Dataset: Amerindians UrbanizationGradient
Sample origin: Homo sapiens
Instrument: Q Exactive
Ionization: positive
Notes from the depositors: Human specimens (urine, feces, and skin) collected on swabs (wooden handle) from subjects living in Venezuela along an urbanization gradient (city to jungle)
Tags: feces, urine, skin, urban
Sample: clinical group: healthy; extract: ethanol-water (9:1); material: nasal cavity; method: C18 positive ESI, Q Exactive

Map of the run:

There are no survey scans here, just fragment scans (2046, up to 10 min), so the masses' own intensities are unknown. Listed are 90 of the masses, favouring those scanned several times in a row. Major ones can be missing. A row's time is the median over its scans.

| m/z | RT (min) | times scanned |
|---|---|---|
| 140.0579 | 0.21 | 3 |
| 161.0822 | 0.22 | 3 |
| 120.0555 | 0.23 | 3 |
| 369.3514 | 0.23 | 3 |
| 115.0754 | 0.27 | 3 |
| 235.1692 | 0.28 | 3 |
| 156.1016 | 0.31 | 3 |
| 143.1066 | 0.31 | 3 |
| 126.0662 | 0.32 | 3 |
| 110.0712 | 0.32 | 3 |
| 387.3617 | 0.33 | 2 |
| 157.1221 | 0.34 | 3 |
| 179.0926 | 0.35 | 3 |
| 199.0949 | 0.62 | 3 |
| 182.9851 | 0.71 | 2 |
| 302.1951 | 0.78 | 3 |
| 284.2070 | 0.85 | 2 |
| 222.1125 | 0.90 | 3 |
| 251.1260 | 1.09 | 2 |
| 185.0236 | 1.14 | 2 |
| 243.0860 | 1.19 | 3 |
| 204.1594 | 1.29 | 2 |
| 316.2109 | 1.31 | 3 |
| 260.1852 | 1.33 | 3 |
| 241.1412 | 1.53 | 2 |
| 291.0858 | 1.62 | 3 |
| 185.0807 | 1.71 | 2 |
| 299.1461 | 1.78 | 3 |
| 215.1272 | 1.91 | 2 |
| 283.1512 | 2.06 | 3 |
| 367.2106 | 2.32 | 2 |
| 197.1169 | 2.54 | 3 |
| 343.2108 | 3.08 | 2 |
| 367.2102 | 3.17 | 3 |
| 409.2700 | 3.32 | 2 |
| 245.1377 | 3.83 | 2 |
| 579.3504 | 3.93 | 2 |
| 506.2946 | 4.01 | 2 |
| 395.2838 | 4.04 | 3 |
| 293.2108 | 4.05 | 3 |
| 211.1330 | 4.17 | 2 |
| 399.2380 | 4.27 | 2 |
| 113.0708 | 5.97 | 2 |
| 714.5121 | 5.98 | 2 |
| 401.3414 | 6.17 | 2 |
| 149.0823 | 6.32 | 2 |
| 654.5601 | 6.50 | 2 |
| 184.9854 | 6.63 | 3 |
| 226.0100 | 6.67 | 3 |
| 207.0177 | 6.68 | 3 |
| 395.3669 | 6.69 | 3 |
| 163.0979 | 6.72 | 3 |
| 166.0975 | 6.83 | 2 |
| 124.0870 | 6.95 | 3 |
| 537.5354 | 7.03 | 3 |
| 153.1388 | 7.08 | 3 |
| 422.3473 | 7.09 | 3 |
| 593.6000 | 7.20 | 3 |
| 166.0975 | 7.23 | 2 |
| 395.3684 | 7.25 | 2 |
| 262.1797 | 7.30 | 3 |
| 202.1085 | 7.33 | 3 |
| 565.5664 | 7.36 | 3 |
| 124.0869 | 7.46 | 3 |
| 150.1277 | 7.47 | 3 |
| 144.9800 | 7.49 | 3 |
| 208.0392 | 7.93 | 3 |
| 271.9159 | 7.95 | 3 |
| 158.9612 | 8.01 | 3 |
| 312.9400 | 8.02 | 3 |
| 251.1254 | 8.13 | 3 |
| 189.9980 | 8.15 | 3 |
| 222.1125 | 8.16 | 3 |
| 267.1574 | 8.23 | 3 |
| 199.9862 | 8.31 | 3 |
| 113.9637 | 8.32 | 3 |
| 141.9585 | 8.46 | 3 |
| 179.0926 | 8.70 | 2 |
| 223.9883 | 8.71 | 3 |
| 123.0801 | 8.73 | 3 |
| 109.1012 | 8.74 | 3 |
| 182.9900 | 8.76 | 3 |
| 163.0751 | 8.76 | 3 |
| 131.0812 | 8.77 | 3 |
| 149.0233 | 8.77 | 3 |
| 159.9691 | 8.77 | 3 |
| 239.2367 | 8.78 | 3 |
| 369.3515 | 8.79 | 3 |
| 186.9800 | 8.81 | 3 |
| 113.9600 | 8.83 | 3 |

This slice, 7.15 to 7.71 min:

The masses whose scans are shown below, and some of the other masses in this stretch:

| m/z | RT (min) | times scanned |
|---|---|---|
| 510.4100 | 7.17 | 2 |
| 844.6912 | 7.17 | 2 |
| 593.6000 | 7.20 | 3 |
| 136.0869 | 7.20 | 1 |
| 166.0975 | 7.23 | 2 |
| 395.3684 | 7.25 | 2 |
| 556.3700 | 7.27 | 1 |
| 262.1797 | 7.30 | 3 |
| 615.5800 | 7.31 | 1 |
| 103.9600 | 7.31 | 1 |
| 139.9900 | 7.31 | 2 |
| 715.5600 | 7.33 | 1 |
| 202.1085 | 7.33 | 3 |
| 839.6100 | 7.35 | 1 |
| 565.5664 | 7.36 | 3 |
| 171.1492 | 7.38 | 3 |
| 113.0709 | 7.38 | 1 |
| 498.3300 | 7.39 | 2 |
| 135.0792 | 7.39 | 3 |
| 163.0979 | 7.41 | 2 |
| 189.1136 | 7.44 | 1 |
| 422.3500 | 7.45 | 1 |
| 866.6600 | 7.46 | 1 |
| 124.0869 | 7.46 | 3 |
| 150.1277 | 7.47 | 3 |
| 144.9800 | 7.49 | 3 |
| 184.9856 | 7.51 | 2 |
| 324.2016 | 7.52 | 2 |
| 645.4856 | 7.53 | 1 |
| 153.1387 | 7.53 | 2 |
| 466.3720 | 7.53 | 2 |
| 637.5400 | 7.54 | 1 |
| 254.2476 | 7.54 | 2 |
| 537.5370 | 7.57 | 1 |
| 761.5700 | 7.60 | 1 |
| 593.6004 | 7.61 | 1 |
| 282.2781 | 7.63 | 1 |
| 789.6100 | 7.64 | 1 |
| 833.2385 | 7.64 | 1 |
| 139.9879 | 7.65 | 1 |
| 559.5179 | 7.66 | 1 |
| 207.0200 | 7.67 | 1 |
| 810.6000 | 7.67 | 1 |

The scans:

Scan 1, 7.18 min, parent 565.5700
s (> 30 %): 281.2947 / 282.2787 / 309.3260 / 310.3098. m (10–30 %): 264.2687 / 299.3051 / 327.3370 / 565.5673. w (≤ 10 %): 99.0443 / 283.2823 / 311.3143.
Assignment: [M+H]+ of C36H72N2O2; probably N-[2-(hexadecanoylamino)ethyl]octadecanamide, CCCCCCCCCCCCCCCCCC(=O)NCCNC(=O)CCCCCCCCCCCCCCC or a near isomer. Confidence 0.73. Class: Fatty Acyls.
Peaks: 264.2687 C18H34N+; 281.2947 C18H37N2+; 282.2787 C18H36NO+; 299.3051 C18H39N2O+; 309.3260 C20H41N2+; 310.3098 C20H40NO+; 327.3370 C20H43N2O+; 565.5673 C36H73N2O2+ precursor

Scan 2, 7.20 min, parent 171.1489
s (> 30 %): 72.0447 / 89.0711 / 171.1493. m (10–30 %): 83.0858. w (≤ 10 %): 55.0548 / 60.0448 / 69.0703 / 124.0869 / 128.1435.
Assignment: Ion C9H19N2O+, likely [M+H]+ of C9H18N2O; structure open. Confidence 0.89.
Chance of each structure for C9H18N2O [M+H]+: 3-Cyclohexyl-1,1-dimethylurea, CN(C)C(=O)NC1CCCCC1, p=0.28; none of these, p=0.72
Peaks: 55.0548 C4H7+; 72.0447 C3H6NO+ (C6H13N lost); 83.0858 C6H11+ (C3H8N2O lost); 89.0711 C3H9N2O+ (C6H10 lost); 128.1435 C8H18N+ (HNCO lost); 171.1493 C9H19N2O+ precursor

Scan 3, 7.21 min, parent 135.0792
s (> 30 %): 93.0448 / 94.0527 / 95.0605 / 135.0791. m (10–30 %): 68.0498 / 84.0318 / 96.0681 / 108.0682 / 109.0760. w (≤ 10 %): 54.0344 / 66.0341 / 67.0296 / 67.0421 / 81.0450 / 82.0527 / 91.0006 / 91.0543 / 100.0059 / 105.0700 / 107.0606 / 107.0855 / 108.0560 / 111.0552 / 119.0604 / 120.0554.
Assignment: Neutral losses: HCN to 108.0682. Fragments with one fitting formula: 107.0606 C6H7N2+, 95.0605 C5H7N2+, 93.0448 C5H5N2+, 91.0543 C7H7+, 68.0498 C4H6N+.

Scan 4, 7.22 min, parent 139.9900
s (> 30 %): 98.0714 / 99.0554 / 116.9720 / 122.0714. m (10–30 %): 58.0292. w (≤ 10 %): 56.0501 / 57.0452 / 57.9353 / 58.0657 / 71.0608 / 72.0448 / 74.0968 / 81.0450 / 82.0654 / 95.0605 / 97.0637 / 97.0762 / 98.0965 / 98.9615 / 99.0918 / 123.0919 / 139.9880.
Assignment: Unassigned.

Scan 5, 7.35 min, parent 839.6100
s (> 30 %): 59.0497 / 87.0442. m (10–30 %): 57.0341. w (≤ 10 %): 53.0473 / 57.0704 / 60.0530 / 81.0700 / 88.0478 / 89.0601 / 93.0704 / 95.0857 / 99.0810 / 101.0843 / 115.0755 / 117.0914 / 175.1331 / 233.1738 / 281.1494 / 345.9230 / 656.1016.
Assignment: Fragments with one fitting formula: 117.0914 C6H13O2+, 115.0755 C6H11O2+, 87.0442 C4H7O2+, 81.0700 C6H9+, 59.0497 C3H7O+, 57.0341 C3H5O+.

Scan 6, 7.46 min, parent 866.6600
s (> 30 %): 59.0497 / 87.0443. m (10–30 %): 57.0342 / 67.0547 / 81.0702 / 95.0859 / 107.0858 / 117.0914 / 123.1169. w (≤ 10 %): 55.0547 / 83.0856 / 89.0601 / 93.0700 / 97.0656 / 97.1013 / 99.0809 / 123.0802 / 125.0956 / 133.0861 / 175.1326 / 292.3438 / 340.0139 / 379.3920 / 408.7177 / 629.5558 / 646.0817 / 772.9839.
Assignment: Fragments with one fitting formula: 123.1169 C9H15+, 117.0914 C6H13O2+, 107.0858 C8H11+, 99.0809 C6H11O+, 97.1013 C7H13+, 97.0656 C6H9O+, 95.0859 C7H11+, 93.0700 C7H9+, 89.0601 C4H9O2+, 87.0443 C4H7O2+, 83.0856 C6H11+, 81.0702 C6H9+, 67.0547 C5H7+, 59.0497 C3H7O+, 57.0342 C3H5O+, 55.0547 C4H7+.

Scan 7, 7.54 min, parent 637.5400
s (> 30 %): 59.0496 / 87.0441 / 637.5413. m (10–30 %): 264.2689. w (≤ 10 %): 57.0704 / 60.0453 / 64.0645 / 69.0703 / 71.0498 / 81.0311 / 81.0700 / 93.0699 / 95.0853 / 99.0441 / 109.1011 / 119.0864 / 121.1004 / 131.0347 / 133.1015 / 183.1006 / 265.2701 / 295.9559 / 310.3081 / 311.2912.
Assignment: Fragments with one fitting formula: 109.1011 C8H13+, 99.0441 C5H7O2+, 95.0853 C7H11+, 93.0699 C7H9+, 87.0441 C4H7O2+, 81.0700 C6H9+, 71.0498 C4H7O+, 69.0703 C5H9+, 59.0496 C3H7O+.

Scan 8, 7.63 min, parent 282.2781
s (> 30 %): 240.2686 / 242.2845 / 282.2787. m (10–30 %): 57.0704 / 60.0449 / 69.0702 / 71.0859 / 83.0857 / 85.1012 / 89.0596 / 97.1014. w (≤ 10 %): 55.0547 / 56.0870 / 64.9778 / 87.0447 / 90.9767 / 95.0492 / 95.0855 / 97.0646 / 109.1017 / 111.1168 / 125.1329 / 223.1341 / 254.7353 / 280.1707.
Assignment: Tentative composition C18H36NO+. Confidence 0.61.
Chance of each structure for C18H37NO2 [M+H-H2O]+: N-[(2S,3R)-3-hydroxyhexadecan-2-yl]acetamide, CCCCCCCCCCCCCC(O)C(C)NC(C)=O, p=0.13; N-(16-hydroxyhexadecyl)acetamide, CC(=O)NCCCCCCCCCCCCCCCCO, p=0.05; N-(1-hydroxyhexadecan-2-yl)acetamide, CCCCCCCCCCCCCCC(CO)NC(C)=O, p=0.03; none of these, p=0.79
Peaks: 55.0547 C4H7+; 57.0704 C4H9+; 60.0449 C2H6NO+; 69.0702 C5H9+; 71.0859 C5H11+; 83.0857 C6H11+; 85.1012 C6H13+; 95.0855 C7H11+; 97.1014 C7H13+; 109.1017 C8H13+; 111.1168 C8H15+; 240.2686 C16H34N+ (C2H2O lost); 282.2787 C18H36NO+ precursor

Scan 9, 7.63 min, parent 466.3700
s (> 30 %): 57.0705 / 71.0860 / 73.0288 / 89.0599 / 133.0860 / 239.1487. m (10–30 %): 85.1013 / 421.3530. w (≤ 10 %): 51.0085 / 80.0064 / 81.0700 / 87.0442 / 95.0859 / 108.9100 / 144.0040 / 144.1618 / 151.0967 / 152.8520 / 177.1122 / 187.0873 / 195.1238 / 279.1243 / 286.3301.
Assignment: Fragments with one fitting formula: 89.0599 C4H9O2+, 87.0442 C4H7O2+, 85.1013 C6H13+, 73.0288 C3H5O2+, 71.0860 C5H11+, 57.0705 C4H9+. Commonly read as 89.0599 (polyethylene glycol unit), though other structures fit.

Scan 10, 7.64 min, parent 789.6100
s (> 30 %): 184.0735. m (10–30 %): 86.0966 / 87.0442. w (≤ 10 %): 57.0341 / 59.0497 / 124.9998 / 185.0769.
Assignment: Fragments with one fitting formula: 87.0442 C4H7O2+, 86.0966 C5H12N+, 59.0497 C3H7O+.

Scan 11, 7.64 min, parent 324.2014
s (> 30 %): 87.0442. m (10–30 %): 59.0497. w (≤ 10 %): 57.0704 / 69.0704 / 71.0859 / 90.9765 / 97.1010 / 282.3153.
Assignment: Ion C14H30NO7+, likely [M+NH4]+ of C14H26O7; structure open. Confidence 0.74.
Peaks: 57.0704 C4H9+; 59.0497 C3H7O+; 69.0704 C5H9+; 87.0442 C4H7O2+

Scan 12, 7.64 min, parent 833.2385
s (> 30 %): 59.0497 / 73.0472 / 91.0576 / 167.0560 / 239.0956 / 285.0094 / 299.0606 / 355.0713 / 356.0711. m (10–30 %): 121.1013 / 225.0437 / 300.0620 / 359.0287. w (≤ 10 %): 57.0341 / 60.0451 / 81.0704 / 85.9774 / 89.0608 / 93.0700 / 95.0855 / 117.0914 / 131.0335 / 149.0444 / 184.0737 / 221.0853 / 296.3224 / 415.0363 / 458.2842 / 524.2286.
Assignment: Reads as siloxane background ion. Confidence 0.95.

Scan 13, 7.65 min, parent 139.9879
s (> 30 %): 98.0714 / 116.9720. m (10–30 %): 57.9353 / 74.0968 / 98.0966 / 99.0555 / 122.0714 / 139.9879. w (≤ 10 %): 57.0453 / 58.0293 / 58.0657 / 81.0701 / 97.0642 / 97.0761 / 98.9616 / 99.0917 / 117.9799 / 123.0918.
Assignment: Probably not a sample metabolite as such: nickel adduct ion, NiC4H6N2+. Confidence 0.60.

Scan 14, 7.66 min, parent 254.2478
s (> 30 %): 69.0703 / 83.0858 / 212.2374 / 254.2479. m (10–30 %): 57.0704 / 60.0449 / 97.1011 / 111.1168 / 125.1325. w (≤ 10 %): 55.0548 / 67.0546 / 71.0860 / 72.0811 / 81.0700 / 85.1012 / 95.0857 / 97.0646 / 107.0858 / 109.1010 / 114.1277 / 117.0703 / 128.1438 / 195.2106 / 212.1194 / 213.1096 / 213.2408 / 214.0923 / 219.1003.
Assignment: Ion C16H32NO+, likely [M+H]+ of C16H31NO; structure open. Confidence 0.81.
Peaks: 55.0548 C4H7+; 57.0704 C4H9+; 60.0449 C2H6NO+; 69.0703 C5H9+; 71.0860 C5H11+; 81.0700 C6H9+; 83.0858 C6H11+; 85.1012 C6H13+; 97.1011 C7H13+; 111.1168 C8H15+; 125.1325 C9H17+; 195.2106 C14H27+ (C2H5NO lost); 212.2374 C14H30N+ (C2H2O lost); 254.2479 C16H32NO+ precursor

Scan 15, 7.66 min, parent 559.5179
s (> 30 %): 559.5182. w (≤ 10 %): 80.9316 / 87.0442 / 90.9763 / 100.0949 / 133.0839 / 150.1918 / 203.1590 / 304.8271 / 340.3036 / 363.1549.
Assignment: Tentative composition C34H68N2NaO2+. Another ion of the same compound would help confirm this.

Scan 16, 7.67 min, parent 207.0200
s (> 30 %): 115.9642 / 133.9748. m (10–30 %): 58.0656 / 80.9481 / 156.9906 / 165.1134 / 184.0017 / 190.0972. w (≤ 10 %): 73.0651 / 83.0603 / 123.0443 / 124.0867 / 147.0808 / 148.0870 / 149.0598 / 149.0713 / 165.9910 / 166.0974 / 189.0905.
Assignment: Reads as inorganic or metal-containing ion. This scan alone may not settle the call. Confidence 0.78.

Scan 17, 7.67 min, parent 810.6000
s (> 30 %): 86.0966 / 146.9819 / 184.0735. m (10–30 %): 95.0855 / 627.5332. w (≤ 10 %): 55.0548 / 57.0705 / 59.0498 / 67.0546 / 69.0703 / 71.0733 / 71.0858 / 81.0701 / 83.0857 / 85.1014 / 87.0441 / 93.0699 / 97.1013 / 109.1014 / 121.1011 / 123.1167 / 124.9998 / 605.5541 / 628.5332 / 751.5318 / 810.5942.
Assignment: Composition C46H85NO8P+; not identified further. Confidence 0.94. Class: Glycerophospholipids. This scan alone may not settle the call.
Peaks: 57.0705 C4H9+; 59.0498 C3H7O+; 67.0546 C5H7+; 69.0703 C5H9+; 71.0858 C5H11+; 81.0701 C6H9+; 83.0857 C6H11+; 86.0966 C5H12N+; 87.0441 C4H7O2+; 95.0855 C7H11+; 109.1014 C8H13+; 184.0735 C5H15NO4P+; 627.5332 C41H71O4+; 810.5942 C46H85NO8P+ precursor

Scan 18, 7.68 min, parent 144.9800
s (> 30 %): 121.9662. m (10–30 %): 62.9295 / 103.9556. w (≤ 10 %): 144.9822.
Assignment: Reads as inorganic or metal-containing ion. This scan alone may not settle the call. Confidence 0.77.

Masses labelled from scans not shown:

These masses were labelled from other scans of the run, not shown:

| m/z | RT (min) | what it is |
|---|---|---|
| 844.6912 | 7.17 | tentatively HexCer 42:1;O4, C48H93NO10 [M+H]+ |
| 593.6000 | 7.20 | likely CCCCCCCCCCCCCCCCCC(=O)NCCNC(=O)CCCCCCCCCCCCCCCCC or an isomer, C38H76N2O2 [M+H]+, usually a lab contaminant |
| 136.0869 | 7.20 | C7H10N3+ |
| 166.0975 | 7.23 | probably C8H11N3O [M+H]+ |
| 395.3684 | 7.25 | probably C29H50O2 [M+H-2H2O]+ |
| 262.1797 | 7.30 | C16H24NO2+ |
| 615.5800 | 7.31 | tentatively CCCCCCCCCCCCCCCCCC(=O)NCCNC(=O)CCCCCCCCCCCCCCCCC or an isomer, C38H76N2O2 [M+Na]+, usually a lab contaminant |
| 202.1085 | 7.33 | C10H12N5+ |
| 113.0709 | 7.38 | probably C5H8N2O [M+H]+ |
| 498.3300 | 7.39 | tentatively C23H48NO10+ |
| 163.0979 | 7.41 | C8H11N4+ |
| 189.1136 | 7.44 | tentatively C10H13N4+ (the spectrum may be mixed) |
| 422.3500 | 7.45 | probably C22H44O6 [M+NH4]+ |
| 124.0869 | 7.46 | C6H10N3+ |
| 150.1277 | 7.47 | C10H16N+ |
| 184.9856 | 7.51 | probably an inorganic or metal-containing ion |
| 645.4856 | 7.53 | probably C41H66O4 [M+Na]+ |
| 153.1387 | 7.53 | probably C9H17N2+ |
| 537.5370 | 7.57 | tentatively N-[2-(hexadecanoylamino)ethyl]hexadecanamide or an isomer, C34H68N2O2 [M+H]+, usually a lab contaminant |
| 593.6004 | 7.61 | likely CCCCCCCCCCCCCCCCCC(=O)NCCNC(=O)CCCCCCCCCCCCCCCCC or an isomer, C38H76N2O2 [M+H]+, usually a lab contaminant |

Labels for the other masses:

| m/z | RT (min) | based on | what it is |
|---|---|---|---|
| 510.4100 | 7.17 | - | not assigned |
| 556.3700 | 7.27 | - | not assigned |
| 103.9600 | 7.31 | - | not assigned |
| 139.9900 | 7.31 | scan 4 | not assigned |
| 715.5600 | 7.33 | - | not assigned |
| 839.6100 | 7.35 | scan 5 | not assigned |
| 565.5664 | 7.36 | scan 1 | likely N-[2-(hexadecanoylamino)ethyl]octadecanamide or an isomer, C36H72N2O2 [M+H]+, usually a lab contaminant |
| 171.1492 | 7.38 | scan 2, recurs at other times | probably C9H18N2O [M+H]+ (perhaps background, or a peak's tail) |
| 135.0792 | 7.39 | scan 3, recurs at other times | not assigned (perhaps background, or a peak's tail) |
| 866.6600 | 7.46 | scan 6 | not assigned |
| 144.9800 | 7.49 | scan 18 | probably an inorganic or metal-containing ion |
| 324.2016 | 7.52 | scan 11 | probably C14H26O7 [M+NH4]+ |
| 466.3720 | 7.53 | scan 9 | not assigned |
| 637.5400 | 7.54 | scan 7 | not assigned |
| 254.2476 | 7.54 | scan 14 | probably C16H31NO [M+H]+ |
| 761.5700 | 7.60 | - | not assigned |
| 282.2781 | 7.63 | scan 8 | tentatively C18H36NO+ |
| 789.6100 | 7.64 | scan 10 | not assigned |
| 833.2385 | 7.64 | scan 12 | probably a siloxane background ion |
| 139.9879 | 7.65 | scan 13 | probably a nickel adduct ion |
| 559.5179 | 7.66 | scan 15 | tentatively C34H68N2NaO2+ |
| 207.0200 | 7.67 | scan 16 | probably an inorganic or metal-containing ion |
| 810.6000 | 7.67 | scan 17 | probably C46H85NO8P+ |